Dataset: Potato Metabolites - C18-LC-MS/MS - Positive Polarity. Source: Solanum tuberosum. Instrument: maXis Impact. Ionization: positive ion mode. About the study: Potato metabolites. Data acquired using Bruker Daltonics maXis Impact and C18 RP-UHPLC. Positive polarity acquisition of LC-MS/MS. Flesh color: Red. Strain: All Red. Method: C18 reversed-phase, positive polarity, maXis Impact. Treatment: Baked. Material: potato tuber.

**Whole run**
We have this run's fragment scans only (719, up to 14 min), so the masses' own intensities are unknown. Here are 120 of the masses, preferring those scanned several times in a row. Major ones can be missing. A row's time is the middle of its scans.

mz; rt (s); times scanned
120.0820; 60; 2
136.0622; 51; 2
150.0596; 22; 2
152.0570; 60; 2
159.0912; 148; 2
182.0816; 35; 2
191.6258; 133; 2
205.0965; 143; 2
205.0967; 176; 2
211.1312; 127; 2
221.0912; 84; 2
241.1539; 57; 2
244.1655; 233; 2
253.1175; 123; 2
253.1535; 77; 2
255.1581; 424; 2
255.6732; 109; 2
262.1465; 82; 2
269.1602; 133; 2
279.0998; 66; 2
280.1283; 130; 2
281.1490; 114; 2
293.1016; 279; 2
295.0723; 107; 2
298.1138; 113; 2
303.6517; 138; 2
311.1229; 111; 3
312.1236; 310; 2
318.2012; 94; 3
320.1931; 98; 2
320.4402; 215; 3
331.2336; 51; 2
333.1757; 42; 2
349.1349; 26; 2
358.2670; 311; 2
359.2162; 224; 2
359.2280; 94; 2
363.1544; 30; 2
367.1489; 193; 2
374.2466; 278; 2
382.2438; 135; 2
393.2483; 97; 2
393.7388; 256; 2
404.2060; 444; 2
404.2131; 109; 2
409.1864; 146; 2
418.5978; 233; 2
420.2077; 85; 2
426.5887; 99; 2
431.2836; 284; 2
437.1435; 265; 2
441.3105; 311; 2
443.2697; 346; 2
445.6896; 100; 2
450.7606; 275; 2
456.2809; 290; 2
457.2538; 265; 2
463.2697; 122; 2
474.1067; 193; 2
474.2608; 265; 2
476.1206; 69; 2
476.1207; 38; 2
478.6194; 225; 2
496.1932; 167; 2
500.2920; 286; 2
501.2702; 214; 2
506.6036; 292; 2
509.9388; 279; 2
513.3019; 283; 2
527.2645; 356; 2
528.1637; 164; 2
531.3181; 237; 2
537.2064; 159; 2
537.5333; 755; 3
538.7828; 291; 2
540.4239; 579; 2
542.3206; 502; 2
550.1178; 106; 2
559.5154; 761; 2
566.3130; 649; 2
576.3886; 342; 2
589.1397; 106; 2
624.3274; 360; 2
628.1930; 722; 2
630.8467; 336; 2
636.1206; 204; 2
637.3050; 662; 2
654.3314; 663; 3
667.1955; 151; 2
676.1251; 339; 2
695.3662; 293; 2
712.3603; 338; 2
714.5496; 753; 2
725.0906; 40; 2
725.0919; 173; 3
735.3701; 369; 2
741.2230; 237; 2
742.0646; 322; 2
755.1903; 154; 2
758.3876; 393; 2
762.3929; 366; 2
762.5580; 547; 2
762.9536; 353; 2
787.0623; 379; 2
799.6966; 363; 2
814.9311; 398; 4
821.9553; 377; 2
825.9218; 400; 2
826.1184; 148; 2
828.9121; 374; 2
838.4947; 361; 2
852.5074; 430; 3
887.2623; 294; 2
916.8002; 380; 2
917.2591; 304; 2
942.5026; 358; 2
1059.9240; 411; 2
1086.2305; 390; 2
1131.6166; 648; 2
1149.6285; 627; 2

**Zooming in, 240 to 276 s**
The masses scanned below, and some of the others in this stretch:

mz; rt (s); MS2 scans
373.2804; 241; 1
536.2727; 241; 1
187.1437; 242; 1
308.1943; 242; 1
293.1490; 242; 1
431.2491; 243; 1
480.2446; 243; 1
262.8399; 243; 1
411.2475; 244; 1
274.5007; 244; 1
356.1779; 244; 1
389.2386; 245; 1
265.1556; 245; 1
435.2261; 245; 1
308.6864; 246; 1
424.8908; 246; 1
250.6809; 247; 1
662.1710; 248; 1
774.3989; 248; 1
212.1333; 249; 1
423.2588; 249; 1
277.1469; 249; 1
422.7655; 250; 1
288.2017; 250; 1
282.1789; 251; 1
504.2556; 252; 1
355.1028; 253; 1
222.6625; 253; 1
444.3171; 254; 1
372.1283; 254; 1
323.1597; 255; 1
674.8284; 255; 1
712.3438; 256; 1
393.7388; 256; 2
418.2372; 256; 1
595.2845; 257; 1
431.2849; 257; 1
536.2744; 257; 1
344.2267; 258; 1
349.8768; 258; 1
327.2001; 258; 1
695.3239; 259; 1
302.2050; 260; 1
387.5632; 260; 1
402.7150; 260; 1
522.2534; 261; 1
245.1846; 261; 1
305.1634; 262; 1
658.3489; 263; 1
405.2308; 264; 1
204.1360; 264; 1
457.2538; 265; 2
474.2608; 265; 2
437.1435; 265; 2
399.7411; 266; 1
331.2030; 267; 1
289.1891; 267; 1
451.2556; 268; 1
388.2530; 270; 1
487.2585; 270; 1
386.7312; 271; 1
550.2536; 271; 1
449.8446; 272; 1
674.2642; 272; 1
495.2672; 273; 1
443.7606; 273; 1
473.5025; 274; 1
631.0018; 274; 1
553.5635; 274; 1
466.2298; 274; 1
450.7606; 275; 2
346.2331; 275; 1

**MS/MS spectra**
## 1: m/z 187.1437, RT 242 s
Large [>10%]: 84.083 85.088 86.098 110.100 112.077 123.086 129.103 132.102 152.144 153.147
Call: Likely formula C9H18N2O2 ([M+H]+, ion C9H19N2O2+). Much of the strong signal is not assigned to this ion.

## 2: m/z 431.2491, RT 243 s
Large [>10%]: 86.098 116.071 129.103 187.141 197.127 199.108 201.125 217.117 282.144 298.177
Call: Likely formula C19H34N4O7 ([M+H]+, ion C19H35N4O7+).
Peaks:
  116.071 C5H10NO2+
  199.108 C9H15N2O3+
  217.117 C9H17N2O4+
  282.144 C13H20N3O4+
  298.177 C14H24N3O4+
Structure candidates for C19H34N4O7 [M+H]+, most likely first:
  CC(C)CC(N)C(=O)NC(C(=O)NC(C(=O)N1CCCC1C(=O)O)C(C)O)C(C)O (in silico), p=0.07
  CCC(C)C(N)C(=O)NC(C(=O)NC(C(=O)N1CCCC1C(=O)O)C(C)O)C(C)O (in silico), p=0.04
  other, p=0.89

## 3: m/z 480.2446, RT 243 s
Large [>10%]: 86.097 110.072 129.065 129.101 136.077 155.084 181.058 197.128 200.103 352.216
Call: Tentative composition C22H34N5O7+.
Peaks:
  110.072 C5H8N3+
  129.065 C5H9N2O2+
  136.077 C8H10NO+
  197.128 C10H17N2O2+
  200.103 C8H14N3O3+

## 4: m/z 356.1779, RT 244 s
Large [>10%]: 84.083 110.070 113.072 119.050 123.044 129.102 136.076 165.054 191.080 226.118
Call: Fragments with one fitting formula: 136.076 C8H10NO+, 113.072 C5H9N2O+, 110.070 C5H8N3+. Possible markers: 136.076 (tyrosine immonium), 110.070 (histidine immonium). No confident formula. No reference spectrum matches.

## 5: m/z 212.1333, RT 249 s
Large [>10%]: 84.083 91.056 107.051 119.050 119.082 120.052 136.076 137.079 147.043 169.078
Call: No confident formula. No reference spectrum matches.

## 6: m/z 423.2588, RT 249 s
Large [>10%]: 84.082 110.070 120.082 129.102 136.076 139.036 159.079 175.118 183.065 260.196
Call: Tentative composition C21H35N4O5+.
Peaks:
  136.076 C8H10NO+
  159.079 C9H9N3+•
  175.118 C6H15N4O2+
  183.065 C9H11O4+
  260.196 C12H26N3O3+
Structure candidates for C21H34N4O5 [M+H]+, most likely first:
  Tyr-Lys-Ile, CCC(C)C(NC(=O)C(CCCCN)NC(=O)C(N)Cc1ccc(O)cc1)C(=O)O, p=0.05
  tyrosylleucyllysine, CC(C)CC(NC(=O)C(N)Cc1ccc(O)cc1)C(=O)NC(CCCCN)C(=O)O, p=0.04
  tyrosylisoleucyllysine, CCC(C)C(NC(=O)C(N)Cc1ccc(O)cc1)C(=O)NC(CCCCN)C(=O)O, p=0.04
  other, p=0.87

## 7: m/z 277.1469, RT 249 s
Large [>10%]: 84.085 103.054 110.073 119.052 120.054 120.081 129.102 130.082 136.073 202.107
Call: Fragments with one fitting formula: 103.054 C8H7+. No confident formula. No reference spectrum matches.

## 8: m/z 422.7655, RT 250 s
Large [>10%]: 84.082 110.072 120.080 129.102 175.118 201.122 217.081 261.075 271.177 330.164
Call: No confident formula. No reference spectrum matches.

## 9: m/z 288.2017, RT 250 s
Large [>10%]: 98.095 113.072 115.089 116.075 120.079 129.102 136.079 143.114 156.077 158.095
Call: No confident formula. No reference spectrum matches.

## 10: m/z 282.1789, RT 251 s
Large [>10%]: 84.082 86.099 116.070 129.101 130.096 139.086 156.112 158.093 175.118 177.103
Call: Fragments with one fitting formula: 116.070 C5H10NO2+. No confident formula. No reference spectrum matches.

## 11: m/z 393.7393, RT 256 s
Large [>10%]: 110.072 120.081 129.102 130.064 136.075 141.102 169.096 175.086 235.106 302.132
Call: No confident formula. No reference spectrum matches.

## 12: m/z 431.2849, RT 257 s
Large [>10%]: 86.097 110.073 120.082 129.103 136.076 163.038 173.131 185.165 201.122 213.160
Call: Fragments with one fitting formula: 136.076 C8H10NO+. Possible markers: 136.076 (tyrosine immonium). No confident formula. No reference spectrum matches.

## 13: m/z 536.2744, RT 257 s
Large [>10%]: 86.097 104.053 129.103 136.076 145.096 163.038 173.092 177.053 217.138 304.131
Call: Fragments with one fitting formula: 173.092 C7H13N2O3+, 145.096 C6H13N2O2+, 136.076 C8H10NO+, 86.097 C5H12N+. Possible markers: 136.076 (tyrosine immonium), 86.097 (leucine or isoleucine immonium). No confident formula. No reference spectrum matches.

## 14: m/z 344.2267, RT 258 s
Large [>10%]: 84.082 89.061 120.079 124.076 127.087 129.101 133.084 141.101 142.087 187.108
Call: Tentative composition C14H34NO8+. The call may need more than this one scan. Much of the strong signal is not assigned to this ion.

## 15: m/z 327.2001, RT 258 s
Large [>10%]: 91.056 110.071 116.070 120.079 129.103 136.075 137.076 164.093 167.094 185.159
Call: No confident formula. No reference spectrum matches.

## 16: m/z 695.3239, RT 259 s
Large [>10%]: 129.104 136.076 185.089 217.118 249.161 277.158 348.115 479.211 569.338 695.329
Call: Fragments with one fitting formula: 136.076 C8H10NO+. Possible markers: 136.076 (tyrosine immonium). No confident formula. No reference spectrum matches.

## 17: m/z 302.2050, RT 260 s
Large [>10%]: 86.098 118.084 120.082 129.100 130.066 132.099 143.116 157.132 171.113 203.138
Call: No confident formula. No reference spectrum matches.

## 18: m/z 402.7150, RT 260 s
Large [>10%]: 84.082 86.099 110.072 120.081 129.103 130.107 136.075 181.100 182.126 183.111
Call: No confident formula. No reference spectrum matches.

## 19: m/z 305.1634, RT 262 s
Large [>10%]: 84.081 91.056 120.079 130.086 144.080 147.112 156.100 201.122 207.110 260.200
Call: Fragments with one fitting formula: 147.112 C6H15N2O2+, 144.080 C10H10N+, 84.081 C5H10N+. Possible markers: 84.081 (lysine or pipecolate immonium). No confident formula. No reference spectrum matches.

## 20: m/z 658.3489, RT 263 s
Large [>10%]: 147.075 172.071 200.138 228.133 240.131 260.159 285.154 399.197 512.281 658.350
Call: Fragments with one fitting formula: 172.071 C6H10N3O3+. No confident formula. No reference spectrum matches.

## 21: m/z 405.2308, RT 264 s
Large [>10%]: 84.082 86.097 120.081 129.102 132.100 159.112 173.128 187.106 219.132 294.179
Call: Fragments with one fitting formula: 86.097 C5H12N+. Possible markers: 86.097 (leucine or isoleucine immonium). No confident formula. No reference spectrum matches.

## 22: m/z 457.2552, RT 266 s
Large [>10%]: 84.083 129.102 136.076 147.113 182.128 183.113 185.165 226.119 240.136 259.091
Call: Fragments with one fitting formula: 147.113 C6H15N2O2+. No confident formula. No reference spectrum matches.

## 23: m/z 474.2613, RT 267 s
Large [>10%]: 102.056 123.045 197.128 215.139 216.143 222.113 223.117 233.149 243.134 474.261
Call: Likely Di-dihydrocaffeoyl spermidine, O=C(CCc1ccc(O)c(O)c1)NCCCCNCCCNC(=O)CCc1ccc(O)c(O)c1 or a close isomer (C25H35N3O6, [M+H]+). Class: Phenols.
Peaks:
  123.045 C7H7O2+
  197.128 C10H17N2O2+
  215.139 C10H19N2O3+
  222.113 C12H16NO3+
  233.149 C10H21N2O4+
  243.134 C11H19N2O4+
  474.261 C25H36N3O6+ precursor
Structure candidates for C25H35N3O6 [M+H]+, most likely first:
  Di-dihydrocaffeoyl spermidine, O=C(CCc1ccc(O)c(O)c1)NCCCCNCCCNC(=O)CCc1ccc(O)c(O)c1, p=0.45
  NCCCCN(CCCNC(=O)CCc1ccc(O)c(O)c1)C(=O)CCc1ccc(O)c(O)c1, p=0.09
  NCCCN(CCCCNC(=O)CCc1ccc(O)c(O)c1)C(=O)CCc1ccc(O)c(O)c1, p=0.07
  NCCCNCCCCN(C(=O)CCc1ccc(O)c(O)c1)C(=O)CCc1ccc(O)c(O)c1, p=0.03
  other, p=0.36

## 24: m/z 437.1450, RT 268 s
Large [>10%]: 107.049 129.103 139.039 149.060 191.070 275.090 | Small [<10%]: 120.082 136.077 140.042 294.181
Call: Fragments with one fitting formula: 139.039 C7H7O3+, 107.049 C7H7O+. No confident formula. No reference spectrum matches.

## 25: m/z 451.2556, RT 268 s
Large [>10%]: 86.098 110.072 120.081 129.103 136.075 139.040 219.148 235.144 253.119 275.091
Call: Likely formula C22H34N4O6 ([M+H]+, ion C22H35N4O6+). A better scan would help confirm this.
Peaks:
  110.072 C5H8N3+
  136.075 C8H10NO+
  219.148 C13H19N2O+
  235.144 C13H19N2O2+
  253.119 C12H17N2O4+
  275.091 C15H15O5+
Structure candidates for C22H34N4O6 [M+H]+, most likely first:
  CC(C)C(NC(=O)C(N)Cc1ccccc1)C(=O)NC(C(=O)NC(CO)C(=O)O)C(C)C (in silico), p=0.11
  other, p=0.89

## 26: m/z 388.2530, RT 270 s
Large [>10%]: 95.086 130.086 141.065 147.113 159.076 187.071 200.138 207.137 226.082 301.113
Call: Fragments with one fitting formula: 159.076 C6H11N2O3+, 147.113 C6H15N2O2+, 95.086 C7H11+. No confident formula. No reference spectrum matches.

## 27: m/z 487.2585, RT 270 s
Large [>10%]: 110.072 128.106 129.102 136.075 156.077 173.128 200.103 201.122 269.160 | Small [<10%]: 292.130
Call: Fragments with one fitting formula: 156.077 C6H10N3O2+. No confident formula. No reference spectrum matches.

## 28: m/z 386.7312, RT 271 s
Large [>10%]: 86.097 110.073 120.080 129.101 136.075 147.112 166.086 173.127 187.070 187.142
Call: Fragments with one fitting formula: 147.112 C6H15N2O2+, 86.097 C5H12N+. Possible markers: 86.097 (leucine or isoleucine immonium). No confident formula. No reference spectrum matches.

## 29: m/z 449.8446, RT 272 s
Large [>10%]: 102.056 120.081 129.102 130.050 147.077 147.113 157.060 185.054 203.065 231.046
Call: Fragments with one fitting formula: 157.060 C6H9N2O3+, 147.077 C5H11N2O3+, 130.050 C5H8NO3+, 102.056 C4H8NO2+. No confident formula. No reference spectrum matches.

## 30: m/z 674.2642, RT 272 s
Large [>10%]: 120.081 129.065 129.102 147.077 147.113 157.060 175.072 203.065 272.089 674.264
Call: Fragments with one fitting formula: 157.060 C6H9N2O3+, 147.077 C5H11N2O3+, 129.065 C5H9N2O2+. No confident formula. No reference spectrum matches.

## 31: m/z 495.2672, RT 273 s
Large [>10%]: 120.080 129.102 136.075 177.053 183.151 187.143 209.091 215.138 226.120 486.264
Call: No confident formula. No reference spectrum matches.

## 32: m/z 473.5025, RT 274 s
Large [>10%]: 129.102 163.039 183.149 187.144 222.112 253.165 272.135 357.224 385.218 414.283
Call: No confident formula. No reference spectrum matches.

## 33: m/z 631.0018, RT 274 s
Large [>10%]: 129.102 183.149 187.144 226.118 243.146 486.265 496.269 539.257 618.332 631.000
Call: No confident formula. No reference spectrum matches.

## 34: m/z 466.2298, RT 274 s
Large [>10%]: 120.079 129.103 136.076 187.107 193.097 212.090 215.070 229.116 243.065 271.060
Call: Likely formula C21H31N5O7 ([M+H]+, ion C21H32N5O7+). A better scan would help confirm this.
Peaks:
  136.076 C8H10NO+
  187.107 C8H15N2O3+
  193.097 C10H13N2O2+
  215.070 C13H11O3+
  229.116 C8H15N5O3+•
  243.065 C14H11O4+

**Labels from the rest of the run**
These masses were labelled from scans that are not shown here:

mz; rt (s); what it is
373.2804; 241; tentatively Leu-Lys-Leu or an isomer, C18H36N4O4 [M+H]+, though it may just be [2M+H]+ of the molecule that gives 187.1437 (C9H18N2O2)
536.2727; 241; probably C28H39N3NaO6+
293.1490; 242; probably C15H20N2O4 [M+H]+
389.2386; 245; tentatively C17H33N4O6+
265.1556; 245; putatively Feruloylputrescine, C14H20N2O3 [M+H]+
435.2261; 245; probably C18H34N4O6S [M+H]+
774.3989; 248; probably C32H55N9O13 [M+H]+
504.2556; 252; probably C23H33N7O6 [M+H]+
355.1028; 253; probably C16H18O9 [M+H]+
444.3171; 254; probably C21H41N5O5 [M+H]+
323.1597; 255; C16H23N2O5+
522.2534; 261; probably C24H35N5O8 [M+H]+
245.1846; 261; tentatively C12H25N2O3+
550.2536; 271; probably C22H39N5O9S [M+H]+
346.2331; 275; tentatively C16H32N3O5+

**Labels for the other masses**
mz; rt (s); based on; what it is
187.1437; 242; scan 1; probably C9H18N2O2 [M+H]+ (the spectrum may be mixed)
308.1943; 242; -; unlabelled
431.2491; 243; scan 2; probably C19H34N4O7 [M+H]+
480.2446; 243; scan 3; tentatively C22H34N5O7+
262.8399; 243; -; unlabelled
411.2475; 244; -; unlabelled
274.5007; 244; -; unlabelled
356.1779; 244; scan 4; unlabelled
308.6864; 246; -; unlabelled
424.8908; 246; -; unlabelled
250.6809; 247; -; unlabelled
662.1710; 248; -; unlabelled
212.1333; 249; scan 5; unlabelled
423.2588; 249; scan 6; tentatively C21H35N4O5+
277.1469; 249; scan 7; unlabelled
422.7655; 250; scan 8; unlabelled
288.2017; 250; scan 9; unlabelled
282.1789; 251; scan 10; unlabelled
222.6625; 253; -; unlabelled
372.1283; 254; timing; probably [M+NH4]+ of the molecule that gives 355.1028 (C16H18O9)
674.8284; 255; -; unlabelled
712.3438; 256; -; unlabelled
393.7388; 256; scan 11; unlabelled
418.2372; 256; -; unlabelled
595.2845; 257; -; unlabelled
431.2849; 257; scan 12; unlabelled
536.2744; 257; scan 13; unlabelled
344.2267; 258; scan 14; tentatively C14H34NO8+ (the spectrum may be mixed)
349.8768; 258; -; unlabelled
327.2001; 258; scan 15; unlabelled
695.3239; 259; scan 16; unlabelled
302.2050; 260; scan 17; unlabelled
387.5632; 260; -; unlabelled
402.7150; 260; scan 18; unlabelled
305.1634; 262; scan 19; unlabelled
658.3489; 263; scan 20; unlabelled
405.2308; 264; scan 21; unlabelled
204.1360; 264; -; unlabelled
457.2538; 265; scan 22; unlabelled
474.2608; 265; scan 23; likely Di-dihydrocaffeoyl spermidine or an isomer, C25H35N3O6 [M+H]+
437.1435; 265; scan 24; unlabelled
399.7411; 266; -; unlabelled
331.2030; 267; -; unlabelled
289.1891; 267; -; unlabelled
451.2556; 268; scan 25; probably C22H34N4O6 [M+H]+
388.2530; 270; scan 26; unlabelled
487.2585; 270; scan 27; unlabelled
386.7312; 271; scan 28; unlabelled
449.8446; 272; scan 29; unlabelled
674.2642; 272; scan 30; unlabelled
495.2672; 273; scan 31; unlabelled
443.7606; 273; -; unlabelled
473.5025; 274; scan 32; unlabelled
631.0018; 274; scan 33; unlabelled
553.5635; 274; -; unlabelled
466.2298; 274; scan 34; probably C21H31N5O7 [M+H]+
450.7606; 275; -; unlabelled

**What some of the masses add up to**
- At 253 s, 2 masses probably come from one molecule, C16H18O9: 355.1028 [M+H]+ and 372.1283 [M+NH4]+.